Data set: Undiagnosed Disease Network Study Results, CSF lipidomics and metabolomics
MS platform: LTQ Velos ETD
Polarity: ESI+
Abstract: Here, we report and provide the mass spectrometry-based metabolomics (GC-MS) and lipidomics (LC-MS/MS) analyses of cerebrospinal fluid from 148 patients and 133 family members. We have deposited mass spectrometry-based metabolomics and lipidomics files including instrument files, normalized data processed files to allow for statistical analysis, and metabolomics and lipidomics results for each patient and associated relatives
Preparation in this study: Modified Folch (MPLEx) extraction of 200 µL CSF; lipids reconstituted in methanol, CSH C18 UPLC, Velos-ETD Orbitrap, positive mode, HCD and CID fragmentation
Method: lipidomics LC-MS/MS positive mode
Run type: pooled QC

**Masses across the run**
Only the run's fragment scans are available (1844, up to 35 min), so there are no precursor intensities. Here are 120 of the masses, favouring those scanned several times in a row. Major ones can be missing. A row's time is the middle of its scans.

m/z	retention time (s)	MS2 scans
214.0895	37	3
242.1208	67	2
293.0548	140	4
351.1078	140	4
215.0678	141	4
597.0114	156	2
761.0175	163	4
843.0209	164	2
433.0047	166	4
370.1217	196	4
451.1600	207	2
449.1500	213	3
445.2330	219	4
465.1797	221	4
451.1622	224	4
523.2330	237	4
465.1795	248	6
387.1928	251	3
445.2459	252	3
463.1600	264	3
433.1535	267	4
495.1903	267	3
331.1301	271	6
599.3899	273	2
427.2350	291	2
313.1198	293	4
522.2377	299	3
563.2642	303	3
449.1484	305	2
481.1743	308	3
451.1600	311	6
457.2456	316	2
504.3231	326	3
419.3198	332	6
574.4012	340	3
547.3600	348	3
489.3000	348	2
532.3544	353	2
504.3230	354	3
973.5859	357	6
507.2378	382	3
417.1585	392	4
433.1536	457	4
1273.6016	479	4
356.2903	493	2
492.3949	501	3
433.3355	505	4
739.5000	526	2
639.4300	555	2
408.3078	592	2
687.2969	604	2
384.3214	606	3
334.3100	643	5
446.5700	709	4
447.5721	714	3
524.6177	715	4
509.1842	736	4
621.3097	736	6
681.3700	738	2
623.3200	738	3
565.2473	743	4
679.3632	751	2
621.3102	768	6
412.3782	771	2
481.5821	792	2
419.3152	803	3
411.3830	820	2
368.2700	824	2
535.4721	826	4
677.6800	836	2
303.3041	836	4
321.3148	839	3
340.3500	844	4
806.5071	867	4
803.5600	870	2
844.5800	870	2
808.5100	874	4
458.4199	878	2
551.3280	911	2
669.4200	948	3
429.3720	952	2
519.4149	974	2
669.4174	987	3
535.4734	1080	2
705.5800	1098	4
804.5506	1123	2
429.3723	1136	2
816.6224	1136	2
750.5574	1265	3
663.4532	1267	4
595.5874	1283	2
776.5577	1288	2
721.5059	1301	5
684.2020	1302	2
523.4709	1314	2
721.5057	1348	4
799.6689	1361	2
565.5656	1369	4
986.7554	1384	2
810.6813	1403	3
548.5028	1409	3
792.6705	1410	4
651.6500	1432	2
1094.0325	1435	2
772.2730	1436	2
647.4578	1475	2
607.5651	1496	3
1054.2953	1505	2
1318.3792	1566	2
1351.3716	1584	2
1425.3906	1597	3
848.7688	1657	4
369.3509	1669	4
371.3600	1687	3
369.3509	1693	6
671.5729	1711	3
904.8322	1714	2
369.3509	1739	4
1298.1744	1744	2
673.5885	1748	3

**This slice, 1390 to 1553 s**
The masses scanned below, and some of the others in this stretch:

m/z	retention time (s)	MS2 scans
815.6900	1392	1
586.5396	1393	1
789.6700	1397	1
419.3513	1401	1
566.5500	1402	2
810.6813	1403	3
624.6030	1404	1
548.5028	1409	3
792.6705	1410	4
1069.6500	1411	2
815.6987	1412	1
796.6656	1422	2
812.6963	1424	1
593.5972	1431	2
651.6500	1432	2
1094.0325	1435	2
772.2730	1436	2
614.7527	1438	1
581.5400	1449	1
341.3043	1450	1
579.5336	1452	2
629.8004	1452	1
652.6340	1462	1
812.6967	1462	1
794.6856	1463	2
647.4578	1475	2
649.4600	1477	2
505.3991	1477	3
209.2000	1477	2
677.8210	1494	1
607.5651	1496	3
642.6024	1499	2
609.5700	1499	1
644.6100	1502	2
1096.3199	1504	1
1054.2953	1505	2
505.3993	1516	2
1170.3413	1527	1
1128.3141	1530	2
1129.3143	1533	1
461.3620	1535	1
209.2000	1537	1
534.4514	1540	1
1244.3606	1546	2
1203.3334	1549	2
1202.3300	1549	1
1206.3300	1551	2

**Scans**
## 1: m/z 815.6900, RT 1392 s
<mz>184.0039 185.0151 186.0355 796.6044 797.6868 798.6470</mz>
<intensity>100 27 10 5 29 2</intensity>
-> Best ion formula, uncertain: C47H94N2O6P+. What was isolated is the M+2 isotope of that ion.

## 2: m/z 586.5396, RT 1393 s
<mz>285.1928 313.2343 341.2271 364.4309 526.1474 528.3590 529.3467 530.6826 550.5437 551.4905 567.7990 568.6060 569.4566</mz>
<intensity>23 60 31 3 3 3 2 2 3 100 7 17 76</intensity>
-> Ion formula C35H72NO5+; adduct and structure open. A better scan would help confirm this.

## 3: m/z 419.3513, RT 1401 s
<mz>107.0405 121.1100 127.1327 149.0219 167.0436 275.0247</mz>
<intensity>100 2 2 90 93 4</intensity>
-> Best ion formula, uncertain: C27H47O3+. A better scan would help confirm this. Some main peaks are unassigned, so the spectrum may be mixed.

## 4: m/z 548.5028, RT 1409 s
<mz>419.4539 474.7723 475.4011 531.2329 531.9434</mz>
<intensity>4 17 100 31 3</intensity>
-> Ion formula C35H66NO3+; adduct and structure open. A better scan would help confirm this.

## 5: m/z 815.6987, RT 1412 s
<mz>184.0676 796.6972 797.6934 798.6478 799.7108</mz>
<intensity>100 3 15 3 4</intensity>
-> Ion formula C47H96N2O6P+; adduct and structure open.

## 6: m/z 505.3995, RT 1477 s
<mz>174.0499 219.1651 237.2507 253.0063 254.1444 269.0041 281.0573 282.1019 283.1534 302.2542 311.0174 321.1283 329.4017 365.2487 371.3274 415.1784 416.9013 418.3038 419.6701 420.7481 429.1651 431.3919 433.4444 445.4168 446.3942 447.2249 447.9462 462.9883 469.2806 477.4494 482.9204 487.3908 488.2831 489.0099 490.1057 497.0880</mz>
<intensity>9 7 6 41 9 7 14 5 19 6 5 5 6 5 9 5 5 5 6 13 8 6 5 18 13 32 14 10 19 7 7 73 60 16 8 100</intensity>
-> Best ion formula, uncertain: C30H53N2O4+. A better scan would help confirm this.

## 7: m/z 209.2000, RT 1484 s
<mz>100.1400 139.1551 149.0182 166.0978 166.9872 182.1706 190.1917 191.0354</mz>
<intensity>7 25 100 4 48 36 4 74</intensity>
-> Likely siloxane background ion. A better scan would help confirm this. Confidence 0.93.

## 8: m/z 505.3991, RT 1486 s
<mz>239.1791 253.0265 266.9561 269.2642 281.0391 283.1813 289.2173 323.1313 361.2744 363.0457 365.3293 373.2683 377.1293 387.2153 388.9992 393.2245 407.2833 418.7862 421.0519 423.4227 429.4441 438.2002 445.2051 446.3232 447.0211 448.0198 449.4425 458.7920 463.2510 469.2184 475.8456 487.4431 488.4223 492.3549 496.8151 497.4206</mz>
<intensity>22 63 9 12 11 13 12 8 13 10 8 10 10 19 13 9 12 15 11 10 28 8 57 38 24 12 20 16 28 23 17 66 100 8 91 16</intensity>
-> Best ion formula, uncertain: C30H53N2O4+. A better scan would help confirm this.

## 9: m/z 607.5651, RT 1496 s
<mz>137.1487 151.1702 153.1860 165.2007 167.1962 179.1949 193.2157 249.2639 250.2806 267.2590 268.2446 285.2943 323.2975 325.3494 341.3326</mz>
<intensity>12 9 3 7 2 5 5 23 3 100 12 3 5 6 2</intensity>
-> Best ion formula, uncertain: C39H75O4+. A better scan would help confirm this.

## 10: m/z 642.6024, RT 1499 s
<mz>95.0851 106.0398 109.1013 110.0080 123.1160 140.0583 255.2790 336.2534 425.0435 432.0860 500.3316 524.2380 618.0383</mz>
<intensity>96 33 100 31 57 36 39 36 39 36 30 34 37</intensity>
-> Ion formula C39H80NO5+; adduct and structure open.

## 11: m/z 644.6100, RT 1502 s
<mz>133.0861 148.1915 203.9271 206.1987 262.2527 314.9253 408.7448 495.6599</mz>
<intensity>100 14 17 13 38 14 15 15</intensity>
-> Low-mass fragments fit 133.0861 C6H13O3+. Candidate ion formulas, none certain: C39H83NO3P+ 0.12. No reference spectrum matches.

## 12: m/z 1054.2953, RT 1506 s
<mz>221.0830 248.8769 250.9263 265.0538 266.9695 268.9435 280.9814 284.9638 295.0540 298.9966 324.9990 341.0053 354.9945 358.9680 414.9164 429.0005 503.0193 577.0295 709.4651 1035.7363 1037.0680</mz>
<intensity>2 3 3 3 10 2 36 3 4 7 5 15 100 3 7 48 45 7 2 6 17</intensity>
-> Likely siloxane background ion. A better scan would help confirm this. Confidence 0.93.

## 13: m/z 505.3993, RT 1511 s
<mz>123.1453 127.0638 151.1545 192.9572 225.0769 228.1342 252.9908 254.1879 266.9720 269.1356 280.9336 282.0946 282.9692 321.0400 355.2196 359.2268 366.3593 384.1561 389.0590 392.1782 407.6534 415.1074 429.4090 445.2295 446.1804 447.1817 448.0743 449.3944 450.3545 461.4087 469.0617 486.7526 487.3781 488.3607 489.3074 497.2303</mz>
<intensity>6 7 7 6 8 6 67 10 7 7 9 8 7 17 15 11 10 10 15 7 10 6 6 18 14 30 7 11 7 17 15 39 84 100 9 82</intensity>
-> Best ion formula, uncertain: C30H53N2O4+. A better scan would help confirm this.

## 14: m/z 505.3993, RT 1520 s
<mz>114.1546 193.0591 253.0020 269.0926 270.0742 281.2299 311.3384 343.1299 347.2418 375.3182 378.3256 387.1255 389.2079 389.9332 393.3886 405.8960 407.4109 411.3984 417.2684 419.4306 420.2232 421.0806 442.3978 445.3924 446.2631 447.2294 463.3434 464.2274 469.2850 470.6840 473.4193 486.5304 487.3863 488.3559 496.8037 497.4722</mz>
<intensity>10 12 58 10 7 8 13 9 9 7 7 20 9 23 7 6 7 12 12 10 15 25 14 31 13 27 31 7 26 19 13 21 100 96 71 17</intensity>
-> Best ion formula, uncertain: C30H53N2O4+. A better scan would help confirm this.

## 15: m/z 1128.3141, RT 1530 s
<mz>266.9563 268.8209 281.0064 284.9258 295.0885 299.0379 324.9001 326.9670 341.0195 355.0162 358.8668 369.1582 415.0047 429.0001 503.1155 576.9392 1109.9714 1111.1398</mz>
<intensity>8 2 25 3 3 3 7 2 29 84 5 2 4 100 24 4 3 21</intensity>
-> Likely siloxane background ion. A better scan would help confirm this. Confidence 0.93.

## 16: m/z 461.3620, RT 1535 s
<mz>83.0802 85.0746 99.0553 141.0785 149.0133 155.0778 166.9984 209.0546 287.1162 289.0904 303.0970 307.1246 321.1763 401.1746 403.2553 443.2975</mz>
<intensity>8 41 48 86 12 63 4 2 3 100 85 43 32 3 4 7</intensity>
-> Ion formula C29H49O4+; adduct and structure open. A better scan would help confirm this. Some main peaks are unassigned, so the spectrum may be mixed.

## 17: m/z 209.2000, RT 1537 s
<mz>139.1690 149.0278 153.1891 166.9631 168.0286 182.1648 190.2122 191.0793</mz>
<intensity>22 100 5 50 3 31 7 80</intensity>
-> Likely siloxane background ion. A better scan would help confirm this. Confidence 0.93.

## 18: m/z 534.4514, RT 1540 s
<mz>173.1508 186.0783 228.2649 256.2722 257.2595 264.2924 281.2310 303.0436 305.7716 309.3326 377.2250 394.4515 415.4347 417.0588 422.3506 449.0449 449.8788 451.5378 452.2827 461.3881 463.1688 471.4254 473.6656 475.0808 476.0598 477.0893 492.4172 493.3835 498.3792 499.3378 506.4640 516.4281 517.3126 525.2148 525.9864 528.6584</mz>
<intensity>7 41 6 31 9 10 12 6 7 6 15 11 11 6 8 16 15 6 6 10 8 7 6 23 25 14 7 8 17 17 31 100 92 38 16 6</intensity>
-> Best ion formula, uncertain: C33H60NO4+. A better scan would help confirm this.

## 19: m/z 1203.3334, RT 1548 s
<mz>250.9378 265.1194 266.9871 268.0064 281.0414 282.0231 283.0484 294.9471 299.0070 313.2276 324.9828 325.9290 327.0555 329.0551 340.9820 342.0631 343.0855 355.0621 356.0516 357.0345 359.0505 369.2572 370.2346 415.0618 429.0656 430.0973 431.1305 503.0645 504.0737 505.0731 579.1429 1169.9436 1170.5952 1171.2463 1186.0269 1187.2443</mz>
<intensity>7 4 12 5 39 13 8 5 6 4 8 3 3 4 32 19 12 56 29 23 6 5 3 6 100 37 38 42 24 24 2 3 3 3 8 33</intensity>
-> Likely siloxane background ion. A better scan would help confirm this. Confidence 0.93.

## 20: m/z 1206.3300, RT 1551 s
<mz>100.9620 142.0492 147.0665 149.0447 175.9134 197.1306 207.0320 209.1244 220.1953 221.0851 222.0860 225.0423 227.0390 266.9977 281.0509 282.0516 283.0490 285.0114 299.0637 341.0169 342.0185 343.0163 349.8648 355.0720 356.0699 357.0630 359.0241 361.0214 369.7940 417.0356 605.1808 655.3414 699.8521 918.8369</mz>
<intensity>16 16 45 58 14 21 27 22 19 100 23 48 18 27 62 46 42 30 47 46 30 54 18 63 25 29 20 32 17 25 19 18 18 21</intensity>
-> Low-mass fragments fit 149.0447 C5H9O5+, 147.0665 C7H7N4+. No confident formula. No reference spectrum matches.

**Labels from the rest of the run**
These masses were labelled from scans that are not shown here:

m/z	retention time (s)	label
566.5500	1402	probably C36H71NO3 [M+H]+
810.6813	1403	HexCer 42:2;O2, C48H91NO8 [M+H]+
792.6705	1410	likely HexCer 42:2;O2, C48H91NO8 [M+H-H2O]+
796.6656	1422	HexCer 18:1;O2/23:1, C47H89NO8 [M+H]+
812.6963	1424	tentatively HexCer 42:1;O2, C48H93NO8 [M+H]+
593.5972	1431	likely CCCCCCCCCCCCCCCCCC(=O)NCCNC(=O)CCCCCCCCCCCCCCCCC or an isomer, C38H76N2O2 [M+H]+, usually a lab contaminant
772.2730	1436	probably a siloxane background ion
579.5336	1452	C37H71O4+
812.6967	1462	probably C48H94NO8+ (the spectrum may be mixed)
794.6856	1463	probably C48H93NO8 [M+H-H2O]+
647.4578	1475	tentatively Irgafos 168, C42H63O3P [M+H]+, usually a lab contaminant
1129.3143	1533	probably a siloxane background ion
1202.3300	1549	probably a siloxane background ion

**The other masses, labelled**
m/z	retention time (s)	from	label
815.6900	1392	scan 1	perhaps an isotope peak of C47H94N2O6P+
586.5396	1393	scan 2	probably C35H72NO5+
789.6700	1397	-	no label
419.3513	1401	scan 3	tentatively C27H47O3+ (the spectrum may be mixed)
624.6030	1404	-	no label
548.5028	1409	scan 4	probably C35H66NO3+
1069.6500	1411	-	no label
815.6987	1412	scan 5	probably C47H96N2O6P+
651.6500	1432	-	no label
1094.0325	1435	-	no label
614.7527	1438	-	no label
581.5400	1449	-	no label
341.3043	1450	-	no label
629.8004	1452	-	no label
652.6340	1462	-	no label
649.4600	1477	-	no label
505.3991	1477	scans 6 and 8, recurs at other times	tentatively C30H53N2O4+ (perhaps background, or a peak's tail)
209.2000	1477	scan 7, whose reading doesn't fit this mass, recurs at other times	no label (perhaps background, or a peak's tail)
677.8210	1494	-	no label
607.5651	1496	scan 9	tentatively C39H75O4+
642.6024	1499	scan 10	probably C39H80NO5+
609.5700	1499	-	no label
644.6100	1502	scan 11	no label
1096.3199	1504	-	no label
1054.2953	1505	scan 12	probably a siloxane background ion
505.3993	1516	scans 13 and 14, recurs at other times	tentatively C30H53N2O4+ (perhaps background, or a peak's tail)
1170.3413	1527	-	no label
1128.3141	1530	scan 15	probably a siloxane background ion
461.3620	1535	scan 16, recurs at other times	probably C29H49O4+ (the spectrum may be mixed) (perhaps background, or a peak's tail)
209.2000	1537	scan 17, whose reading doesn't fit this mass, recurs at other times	no label (perhaps background, or a peak's tail)
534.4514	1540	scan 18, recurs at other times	tentatively C33H60NO4+ (perhaps background, or a peak's tail)
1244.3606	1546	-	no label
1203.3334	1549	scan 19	probably a siloxane background ion
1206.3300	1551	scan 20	no label